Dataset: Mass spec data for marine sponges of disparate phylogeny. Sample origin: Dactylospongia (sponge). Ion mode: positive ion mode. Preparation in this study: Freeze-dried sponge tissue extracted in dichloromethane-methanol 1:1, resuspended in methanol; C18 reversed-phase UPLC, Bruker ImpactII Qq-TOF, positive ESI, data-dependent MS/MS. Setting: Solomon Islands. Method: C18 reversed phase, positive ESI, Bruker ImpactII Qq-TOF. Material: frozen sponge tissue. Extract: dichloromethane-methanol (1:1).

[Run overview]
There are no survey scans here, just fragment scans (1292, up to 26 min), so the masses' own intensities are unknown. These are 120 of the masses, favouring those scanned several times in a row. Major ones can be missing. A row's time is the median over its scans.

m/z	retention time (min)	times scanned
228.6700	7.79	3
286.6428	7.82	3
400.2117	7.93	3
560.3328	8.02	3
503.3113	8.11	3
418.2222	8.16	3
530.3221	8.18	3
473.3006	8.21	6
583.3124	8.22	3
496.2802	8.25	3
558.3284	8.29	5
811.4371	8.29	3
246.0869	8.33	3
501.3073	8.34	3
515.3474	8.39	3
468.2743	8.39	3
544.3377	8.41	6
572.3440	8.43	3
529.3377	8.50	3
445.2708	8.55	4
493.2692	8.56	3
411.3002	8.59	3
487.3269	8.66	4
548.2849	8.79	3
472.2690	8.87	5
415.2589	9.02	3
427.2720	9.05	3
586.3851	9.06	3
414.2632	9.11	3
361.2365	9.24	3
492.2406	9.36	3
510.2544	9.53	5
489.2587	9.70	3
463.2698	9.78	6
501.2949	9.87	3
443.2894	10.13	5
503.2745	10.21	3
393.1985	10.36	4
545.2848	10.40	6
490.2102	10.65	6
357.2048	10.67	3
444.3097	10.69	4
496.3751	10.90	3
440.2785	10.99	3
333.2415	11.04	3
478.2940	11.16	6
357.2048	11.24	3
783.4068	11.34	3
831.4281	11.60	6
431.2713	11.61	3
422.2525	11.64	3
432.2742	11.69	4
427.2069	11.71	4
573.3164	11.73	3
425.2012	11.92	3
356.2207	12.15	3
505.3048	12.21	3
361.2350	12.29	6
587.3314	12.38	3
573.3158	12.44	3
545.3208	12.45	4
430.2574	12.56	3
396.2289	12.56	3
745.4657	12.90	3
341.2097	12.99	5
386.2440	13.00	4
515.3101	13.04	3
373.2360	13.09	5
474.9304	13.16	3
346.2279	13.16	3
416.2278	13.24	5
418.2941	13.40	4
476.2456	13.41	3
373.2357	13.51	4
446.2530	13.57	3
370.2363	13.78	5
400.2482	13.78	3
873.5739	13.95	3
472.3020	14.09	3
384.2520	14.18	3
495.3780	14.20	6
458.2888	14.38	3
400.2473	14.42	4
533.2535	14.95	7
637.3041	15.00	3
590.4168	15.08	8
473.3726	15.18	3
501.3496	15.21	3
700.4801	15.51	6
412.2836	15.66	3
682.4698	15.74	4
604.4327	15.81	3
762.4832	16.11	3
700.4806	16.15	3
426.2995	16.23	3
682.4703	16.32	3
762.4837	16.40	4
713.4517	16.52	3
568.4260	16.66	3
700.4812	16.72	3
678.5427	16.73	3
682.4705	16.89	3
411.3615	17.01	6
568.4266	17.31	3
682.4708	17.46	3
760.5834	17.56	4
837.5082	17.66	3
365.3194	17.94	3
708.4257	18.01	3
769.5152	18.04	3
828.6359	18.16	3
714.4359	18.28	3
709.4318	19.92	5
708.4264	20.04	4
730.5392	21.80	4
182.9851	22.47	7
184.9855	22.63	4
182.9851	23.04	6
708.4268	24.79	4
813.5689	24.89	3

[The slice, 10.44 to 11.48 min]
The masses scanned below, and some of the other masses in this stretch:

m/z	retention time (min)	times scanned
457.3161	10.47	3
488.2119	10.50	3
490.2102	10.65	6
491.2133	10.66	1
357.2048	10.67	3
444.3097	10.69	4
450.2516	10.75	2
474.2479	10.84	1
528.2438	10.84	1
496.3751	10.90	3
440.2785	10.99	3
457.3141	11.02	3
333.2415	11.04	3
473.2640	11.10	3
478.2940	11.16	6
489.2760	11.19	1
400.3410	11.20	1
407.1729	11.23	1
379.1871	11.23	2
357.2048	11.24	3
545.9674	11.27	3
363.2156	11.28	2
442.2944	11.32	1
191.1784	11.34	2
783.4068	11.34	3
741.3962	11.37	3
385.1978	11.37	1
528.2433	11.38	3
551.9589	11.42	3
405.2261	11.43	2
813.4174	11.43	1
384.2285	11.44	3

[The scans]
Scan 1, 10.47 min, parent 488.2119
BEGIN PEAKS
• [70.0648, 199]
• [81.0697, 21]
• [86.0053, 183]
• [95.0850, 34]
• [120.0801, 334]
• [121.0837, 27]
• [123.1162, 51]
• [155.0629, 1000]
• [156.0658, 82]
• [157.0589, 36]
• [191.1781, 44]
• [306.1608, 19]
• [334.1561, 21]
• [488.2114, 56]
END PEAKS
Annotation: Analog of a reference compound (C#CCCCC(=CCl)CCC(C)C(=O)N=C(C(=O)N1CCCC1c1nccs1)C(C)C); mass difference +26.0157, +C2H2. 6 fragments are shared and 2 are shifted. So [M+H]+ of C26H34ClN3O2S. The scaffold is a hypothesis.
Peaks: m/z 488.2114 C26H35ClN3O2S+ precursor | m/z 86.0053 C3H4NS+ | m/z 70.0648 C4H8N+

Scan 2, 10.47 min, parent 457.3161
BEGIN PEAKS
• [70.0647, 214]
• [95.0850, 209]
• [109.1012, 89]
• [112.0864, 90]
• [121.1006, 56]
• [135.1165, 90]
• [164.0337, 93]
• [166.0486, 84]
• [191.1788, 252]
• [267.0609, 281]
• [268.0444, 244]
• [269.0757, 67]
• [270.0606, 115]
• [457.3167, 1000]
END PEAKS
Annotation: Fragments with one fitting formula: 109.1012 C8H13+, 95.0850 C7H11+, 70.0647 C4H8N+. No formula scored well. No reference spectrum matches.

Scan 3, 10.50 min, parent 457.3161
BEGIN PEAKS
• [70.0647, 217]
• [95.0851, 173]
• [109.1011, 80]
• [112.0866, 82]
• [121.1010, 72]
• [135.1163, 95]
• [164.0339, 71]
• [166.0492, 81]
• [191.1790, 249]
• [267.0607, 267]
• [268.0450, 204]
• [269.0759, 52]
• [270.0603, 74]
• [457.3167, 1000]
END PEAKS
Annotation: Fragments with one fitting formula: 109.1011 C8H13+, 95.0851 C7H11+, 70.0647 C4H8N+. No formula scored well. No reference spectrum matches.

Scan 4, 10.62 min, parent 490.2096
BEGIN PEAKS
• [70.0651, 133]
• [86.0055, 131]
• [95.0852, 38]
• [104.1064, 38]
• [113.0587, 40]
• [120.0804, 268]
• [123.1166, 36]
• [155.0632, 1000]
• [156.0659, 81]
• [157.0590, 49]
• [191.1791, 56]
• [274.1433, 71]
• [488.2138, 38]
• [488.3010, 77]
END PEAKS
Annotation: Fragments with one fitting formula: 120.0804 C8H10N+, 70.0651 C4H8N+. No formula scored well. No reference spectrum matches.

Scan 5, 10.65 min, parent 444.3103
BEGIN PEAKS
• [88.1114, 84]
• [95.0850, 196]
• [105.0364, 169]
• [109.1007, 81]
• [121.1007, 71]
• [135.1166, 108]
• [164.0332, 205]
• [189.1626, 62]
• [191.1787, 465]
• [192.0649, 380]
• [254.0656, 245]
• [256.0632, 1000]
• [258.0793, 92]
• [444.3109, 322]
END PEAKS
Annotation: Fragments with one fitting formula: 109.1007 C8H13+, 88.1114 C5H14N+. No formula scored well. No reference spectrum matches.

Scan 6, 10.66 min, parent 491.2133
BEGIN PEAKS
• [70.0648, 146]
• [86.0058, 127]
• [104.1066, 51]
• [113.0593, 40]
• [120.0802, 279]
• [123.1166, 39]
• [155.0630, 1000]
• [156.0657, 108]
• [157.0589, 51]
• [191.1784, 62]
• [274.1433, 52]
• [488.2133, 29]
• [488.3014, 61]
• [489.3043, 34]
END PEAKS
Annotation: Fragments with one fitting formula: 104.1066 C5H14NO+, 70.0648 C4H8N+. No formula scored well. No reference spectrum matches.

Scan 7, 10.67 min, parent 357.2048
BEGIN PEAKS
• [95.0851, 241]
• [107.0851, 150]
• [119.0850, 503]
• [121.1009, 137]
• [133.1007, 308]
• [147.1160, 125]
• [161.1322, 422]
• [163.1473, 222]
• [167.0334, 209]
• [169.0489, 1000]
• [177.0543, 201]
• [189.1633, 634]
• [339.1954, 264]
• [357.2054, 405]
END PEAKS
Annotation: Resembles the [M+H]+ spectrum of a known compound (COC1=CC(=O)C2=C(CC3(C)C(C)CCC4C(C)(C)CCCC43O2)C1=O, m/z 359.2217); the precursor differs by -H2. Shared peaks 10, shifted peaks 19. Likely C22H28O4, observed as [M+H]+. The formula is firmer than the structure.
Peaks: m/z 357.2054 C22H29O4+ precursor | m/z 339.1954 C22H27O3+ (H2O lost) | m/z 189.1633 C14H21+ | m/z 177.0543 C10H9O3+ | m/z 169.0489 C8H9O4+ | m/z 167.0334 C8H7O4+ | m/z 163.1473 C12H19+ | m/z 161.1322 C12H17+ | m/z 147.1160 C11H15+ | m/z 133.1007 C10H13+ | m/z 119.0850 C9H11+ | m/z 107.0851 C8H11+

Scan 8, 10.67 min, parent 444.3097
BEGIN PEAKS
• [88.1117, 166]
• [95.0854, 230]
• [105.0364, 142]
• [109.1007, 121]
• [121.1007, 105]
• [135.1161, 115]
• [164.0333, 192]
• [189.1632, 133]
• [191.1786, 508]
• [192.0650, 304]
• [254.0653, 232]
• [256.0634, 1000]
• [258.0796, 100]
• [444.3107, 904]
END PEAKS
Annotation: Fragments with one fitting formula: 109.1007 C8H13+, 95.0854 C7H11+, 88.1117 C5H14N+. No formula scored well. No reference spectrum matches.

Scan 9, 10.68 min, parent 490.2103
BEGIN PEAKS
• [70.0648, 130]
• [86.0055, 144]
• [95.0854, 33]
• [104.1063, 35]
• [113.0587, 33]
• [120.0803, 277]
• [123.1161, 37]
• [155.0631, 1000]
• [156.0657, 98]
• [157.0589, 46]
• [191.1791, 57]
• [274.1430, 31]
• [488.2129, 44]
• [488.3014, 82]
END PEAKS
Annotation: Fragments with one fitting formula: 120.0803 C8H10N+, 70.0648 C4H8N+. No formula scored well. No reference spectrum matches.

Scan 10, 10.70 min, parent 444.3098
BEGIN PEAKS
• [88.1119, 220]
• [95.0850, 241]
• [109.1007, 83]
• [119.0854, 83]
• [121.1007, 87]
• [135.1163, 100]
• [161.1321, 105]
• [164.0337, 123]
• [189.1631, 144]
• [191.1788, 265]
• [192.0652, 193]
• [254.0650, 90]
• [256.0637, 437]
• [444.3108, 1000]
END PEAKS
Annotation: Fragments with one fitting formula: 161.1321 C12H17+, 119.0854 C9H11+, 109.1007 C8H13+, 88.1119 C5H14N+. No formula scored well. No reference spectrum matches.

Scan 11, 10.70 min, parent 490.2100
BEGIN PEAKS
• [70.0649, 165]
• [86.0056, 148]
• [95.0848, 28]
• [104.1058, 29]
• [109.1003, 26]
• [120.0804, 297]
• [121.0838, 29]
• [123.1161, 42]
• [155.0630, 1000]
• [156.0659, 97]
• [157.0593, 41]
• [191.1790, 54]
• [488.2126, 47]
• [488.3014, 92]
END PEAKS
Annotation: Fragments with one fitting formula: 120.0804 C8H10N+, 70.0649 C4H8N+. No formula scored well. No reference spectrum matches.

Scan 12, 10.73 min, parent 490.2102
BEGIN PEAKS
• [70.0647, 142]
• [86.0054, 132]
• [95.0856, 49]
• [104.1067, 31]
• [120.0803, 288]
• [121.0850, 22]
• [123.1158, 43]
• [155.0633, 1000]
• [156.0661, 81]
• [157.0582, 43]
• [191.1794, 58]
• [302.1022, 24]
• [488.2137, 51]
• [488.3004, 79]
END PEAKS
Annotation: Fragments with one fitting formula: 120.0803 C8H10N+, 70.0647 C4H8N+. No formula scored well. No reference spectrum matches.

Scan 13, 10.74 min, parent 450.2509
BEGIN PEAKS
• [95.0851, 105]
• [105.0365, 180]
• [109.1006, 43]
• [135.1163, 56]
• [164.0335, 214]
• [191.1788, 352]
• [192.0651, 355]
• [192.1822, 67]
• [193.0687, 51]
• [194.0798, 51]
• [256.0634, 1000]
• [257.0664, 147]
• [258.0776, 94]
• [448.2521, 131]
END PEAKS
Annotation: Fragments with one fitting formula: 95.0851 C7H11+. No formula scored well. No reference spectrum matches.

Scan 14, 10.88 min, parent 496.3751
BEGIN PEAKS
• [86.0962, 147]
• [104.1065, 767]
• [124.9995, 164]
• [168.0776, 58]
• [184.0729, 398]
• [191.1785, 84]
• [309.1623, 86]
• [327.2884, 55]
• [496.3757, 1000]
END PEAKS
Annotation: Probably LPC O-17:0, C25H54NO6P, as [M+H]+.
Peaks: m/z 496.3757 C25H55NO6P+ precursor | m/z 327.2884 C20H39O3+ | m/z 184.0729 C5H15NO4P+ | m/z 168.0776 C5H15NO3P+ | m/z 124.9995 C2H6O4P+ | m/z 104.1065 C5H14NO+ | m/z 86.0962 C5H12N+

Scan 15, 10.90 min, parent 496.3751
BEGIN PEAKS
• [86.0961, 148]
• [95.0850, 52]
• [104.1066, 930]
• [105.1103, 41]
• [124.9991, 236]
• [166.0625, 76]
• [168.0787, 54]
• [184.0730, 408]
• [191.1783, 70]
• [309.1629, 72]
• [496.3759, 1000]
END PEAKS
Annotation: Probably LPC O-17:0, C25H54NO6P, as [M+H]+.
Peaks: m/z 496.3759 C25H55NO6P+ precursor | m/z 184.0730 C5H15NO4P+ | m/z 168.0787 C5H15NO3P+ | m/z 166.0625 C5H13NO3P+ | m/z 124.9991 C2H6O4P+ | m/z 104.1066 C5H14NO+ | m/z 95.0850 C7H11+ | m/z 86.0961 C5H12N+

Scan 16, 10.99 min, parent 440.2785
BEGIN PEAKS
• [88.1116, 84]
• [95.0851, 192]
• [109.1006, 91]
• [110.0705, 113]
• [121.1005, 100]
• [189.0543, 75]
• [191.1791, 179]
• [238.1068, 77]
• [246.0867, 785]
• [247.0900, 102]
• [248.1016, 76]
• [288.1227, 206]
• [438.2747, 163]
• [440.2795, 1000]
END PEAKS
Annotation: Fragments with one fitting formula: 95.0851 C7H11+, 88.1116 C5H14N+. No formula scored well. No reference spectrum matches.

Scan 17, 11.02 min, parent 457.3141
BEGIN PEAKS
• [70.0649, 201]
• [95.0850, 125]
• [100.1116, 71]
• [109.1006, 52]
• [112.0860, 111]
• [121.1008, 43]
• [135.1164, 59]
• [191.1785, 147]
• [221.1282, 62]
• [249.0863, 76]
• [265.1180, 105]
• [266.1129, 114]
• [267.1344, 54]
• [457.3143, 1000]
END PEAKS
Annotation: Fragments with one fitting formula: 100.1116 C6H14N+, 70.0649 C4H8N+. No formula scored well. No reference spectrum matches.

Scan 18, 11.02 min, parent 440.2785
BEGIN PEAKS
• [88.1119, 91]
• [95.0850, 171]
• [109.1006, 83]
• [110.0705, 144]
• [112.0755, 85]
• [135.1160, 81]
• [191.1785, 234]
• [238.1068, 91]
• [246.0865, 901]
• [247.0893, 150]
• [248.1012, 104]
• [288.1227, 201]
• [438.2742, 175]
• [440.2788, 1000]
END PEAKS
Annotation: Best ion formula, uncertain: C25H39NNaO4+. Another ion of the same compound would help confirm this.
Peaks: m/z 238.1068 C12H16NO4+ | m/z 112.0755 C6H10NO+ | m/z 109.1006 C8H13+ | m/z 95.0850 C7H11+ | m/z 88.1119 C5H14N+

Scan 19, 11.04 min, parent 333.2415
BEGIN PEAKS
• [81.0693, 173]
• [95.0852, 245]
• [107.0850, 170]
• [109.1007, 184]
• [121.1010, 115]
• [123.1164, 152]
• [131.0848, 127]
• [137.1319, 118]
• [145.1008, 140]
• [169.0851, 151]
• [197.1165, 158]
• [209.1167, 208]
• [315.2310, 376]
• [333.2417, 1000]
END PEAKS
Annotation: The ion is C21H33O3+.
Peaks: m/z 333.2417 C21H33O3+ precursor | m/z 315.2310 C21H31O2+ (H2O lost) | m/z 209.1167 C12H17O3+ | m/z 197.1165 C11H17O3+ | m/z 169.0851 C9H13O3+ | m/z 145.1008 C11H13+ | m/z 137.1319 C10H17+ | m/z 131.0848 C10H11+ | m/z 123.1164 C9H15+ | m/z 109.1007 C8H13+ | m/z 107.0850 C8H11+ | m/z 95.0852 C7H11+ | m/z 81.0693 C6H9+

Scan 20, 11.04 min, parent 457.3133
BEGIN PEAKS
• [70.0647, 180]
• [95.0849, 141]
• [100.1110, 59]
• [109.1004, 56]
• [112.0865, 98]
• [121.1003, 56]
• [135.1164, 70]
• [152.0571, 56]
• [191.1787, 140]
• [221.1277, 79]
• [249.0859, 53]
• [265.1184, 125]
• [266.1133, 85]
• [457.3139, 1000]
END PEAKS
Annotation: Fragments with one fitting formula: 100.1110 C6H14N+, 70.0647 C4H8N+. No formula scored well. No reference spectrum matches.

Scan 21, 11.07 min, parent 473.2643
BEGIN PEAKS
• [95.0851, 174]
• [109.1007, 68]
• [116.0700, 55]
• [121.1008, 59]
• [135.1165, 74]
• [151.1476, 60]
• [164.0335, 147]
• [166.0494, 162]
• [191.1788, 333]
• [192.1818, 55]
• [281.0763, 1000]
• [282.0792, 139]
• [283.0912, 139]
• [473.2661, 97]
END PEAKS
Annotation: Likely formula C26H36N2O6 ([M+H]+, ion C26H37N2O6+).
Peaks: m/z 473.2661 C26H37N2O6+ precursor | m/z 283.0912 C12H15N2O6+ | m/z 281.0763 C12H13N2O6+ | m/z 166.0494 C8H8NO3+ | m/z 164.0335 C8H6NO3+ | m/z 151.1476 C11H19+ | m/z 116.0700 C5H10NO2+ | m/z 109.1007 C8H13+ | m/z 95.0851 C7H11+

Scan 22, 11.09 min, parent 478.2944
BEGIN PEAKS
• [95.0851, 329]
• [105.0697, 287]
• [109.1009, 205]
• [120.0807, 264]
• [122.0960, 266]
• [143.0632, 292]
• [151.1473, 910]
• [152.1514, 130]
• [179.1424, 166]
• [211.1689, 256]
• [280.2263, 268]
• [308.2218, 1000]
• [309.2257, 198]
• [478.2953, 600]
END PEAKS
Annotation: Best ion formula, uncertain: C28H41NNaO4+. Another ion of the same compound would help confirm this.
Peaks: m/z 478.2953 C28H41NNaO4+ precursor | m/z 211.1689 C13H23O2+ | m/z 179.1424 C12H19O+ | m/z 151.1473 C11H19+ | m/z 122.0960 C8H12N+ | m/z 120.0807 C8H10N+ | m/z 109.1009 C8H13+ | m/z 105.0697 C8H9+ | m/z 95.0851 C7H11+

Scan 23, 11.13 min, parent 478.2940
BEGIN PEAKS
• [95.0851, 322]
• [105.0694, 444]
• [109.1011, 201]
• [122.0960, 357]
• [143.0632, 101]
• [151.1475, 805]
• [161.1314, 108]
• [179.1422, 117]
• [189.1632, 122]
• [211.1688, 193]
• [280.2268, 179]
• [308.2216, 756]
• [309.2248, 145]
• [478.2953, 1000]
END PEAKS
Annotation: Best ion formula, uncertain: C28H41NNaO4+. Another ion of the same compound would help confirm this.
Peaks: m/z 478.2953 C28H41NNaO4+ precursor | m/z 280.2268 C17H30NO2+ | m/z 211.1688 C13H23O2+ | m/z 189.1632 C14H21+ | m/z 179.1422 C12H19O+ | m/z 161.1314 C12H17+ | m/z 151.1475 C11H19+ | m/z 122.0960 C8H12N+ | m/z 109.1011 C8H13+ | m/z 105.0694 C8H9+ | m/z 95.0851 C7H11+

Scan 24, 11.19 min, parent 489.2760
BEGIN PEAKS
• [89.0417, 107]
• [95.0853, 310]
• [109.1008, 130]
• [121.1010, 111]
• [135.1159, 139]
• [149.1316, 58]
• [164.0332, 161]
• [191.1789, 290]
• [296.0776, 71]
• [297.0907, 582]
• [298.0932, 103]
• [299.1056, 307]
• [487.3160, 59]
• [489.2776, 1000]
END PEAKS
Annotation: Fragments with one fitting formula: 109.1008 C8H13+, 95.0853 C7H11+. No formula scored well. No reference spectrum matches.

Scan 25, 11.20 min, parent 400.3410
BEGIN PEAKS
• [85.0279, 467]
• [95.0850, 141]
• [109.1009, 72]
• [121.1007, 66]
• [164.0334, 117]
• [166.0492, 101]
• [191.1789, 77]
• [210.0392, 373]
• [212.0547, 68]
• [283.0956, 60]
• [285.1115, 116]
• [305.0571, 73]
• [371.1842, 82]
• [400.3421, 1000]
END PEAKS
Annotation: Best ion formula, uncertain: C23H46NO4+.

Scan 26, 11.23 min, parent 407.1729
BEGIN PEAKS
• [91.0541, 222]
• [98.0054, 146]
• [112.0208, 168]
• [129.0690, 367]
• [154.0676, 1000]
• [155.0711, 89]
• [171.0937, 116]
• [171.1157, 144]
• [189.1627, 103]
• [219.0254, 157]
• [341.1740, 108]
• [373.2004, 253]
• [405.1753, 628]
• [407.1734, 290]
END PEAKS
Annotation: Fragments with one fitting formula: 91.0541 C7H7+. No formula scored well. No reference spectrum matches.

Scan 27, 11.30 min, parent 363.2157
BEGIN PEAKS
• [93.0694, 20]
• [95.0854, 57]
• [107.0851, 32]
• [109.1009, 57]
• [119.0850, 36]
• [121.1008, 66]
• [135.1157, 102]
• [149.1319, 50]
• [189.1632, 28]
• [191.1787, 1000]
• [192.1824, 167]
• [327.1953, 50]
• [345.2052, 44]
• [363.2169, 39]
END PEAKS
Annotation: Likely formula C21H30O5 ([M+H]+, ion C21H31O5+).
Peaks: m/z 363.2169 C21H31O5+ precursor | m/z 345.2052 C21H29O4+ (H2O lost) | m/z 327.1953 C21H27O3+ (2 H2O lost) | m/z 149.1319 C11H17+ | m/z 109.1009 C8H13+ | m/z 95.0854 C7H11+

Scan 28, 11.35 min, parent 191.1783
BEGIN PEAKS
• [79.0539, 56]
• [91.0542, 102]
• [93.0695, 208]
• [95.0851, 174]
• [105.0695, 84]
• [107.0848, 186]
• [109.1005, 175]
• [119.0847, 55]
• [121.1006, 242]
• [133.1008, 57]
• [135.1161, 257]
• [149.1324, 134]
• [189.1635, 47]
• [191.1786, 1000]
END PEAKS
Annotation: The ion is C14H23+.
Peaks: m/z 149.1324 C11H17+ (C3H6 lost) | m/z 133.1008 C10H13+ (C4H10 lost) | m/z 119.0847 C9H11+ (C5H12 lost) | m/z 109.1005 C8H13+ (C6H10 lost) | m/z 107.0848 C8H11+ (C6H12 lost) | m/z 105.0695 C8H9+ (C6H14 lost) | m/z 95.0851 C7H11+ (C7H12 lost) | m/z 93.0695 C7H9+ (C7H14 lost) | m/z 91.0542 C7H7+ | m/z 79.0539 C6H7+

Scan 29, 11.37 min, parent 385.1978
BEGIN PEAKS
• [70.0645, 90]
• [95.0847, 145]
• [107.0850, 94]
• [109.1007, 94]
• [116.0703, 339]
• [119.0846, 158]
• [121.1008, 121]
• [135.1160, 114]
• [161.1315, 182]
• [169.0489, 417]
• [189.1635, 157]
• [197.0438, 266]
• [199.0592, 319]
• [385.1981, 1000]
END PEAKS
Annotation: Fragments with one fitting formula: 116.0703 C5H10NO2+, 109.1007 C8H13+, 70.0645 C4H8N+. Tentative formulas, best first: C18H29N2O7+, score 0.19. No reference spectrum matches.

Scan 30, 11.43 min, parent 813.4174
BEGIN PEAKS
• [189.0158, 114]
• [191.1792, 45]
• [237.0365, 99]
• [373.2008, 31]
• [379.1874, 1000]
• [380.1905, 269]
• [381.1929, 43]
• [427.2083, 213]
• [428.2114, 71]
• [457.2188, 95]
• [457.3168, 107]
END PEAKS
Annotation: Best ion formula, uncertain: C46H62NaO11+. Another ion of the same compound would help confirm this.
Peaks: m/z 237.0365 C9H10NaO6+ | m/z 189.0158 C8H6NaO4+

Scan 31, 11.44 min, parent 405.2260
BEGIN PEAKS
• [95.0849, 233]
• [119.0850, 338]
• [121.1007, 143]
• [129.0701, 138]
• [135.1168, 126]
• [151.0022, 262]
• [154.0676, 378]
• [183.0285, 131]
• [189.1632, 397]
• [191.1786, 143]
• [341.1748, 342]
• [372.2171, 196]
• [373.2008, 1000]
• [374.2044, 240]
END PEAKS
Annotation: Likely formula C23H32O6 ([M+H]+, ion C23H33O6+).
Peaks: m/z 373.2008 C22H29O5+ (CH4O lost) | m/z 341.1748 C21H25O4+ | m/z 189.1632 C14H21+ | m/z 183.0285 C8H7O5+ | m/z 129.0701 C10H9+ | m/z 119.0850 C9H11+ | m/z 95.0849 C7H11+

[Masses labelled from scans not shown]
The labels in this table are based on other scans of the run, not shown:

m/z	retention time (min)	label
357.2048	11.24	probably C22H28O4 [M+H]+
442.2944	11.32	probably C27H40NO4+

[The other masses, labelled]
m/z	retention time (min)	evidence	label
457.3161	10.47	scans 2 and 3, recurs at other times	unknown (perhaps background, or a peak's tail)
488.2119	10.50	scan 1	probably C26H34ClN3O2S [M+H]+
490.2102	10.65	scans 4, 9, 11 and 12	unknown
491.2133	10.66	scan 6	unknown
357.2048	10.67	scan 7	probably C22H28O4 [M+H]+
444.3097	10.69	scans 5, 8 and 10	unknown
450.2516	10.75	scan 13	unknown
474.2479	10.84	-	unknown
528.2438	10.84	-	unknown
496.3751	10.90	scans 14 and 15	likely LPC O-17:0, C25H54NO6P [M+H]+
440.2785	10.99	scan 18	tentatively C25H39NNaO4+
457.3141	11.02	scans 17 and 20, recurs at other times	unknown (perhaps background, or a peak's tail)
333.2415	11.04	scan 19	C21H33O3+
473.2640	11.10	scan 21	probably C26H36N2O6 [M+H]+
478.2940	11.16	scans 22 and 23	tentatively C28H41NNaO4+
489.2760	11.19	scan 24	unknown
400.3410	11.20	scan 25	tentatively C23H46NO4+
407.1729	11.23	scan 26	unknown
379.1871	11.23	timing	probably [M+Na]+ of the molecule that gives 357.2048 (C22H28O4)
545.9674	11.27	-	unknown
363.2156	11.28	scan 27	probably C21H30O5 [M+H]+
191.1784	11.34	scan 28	C14H23+
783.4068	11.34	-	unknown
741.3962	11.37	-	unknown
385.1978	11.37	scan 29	unknown
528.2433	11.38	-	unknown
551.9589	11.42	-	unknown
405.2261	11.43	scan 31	probably C23H32O6 [M+H]+
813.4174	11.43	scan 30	tentatively C46H62NaO11+
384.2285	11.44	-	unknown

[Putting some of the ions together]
- At 11.24 min, 2 masses probably come from one molecule, C22H28O4: 357.2048 [M+H]+ and 379.1871 [M+Na]+.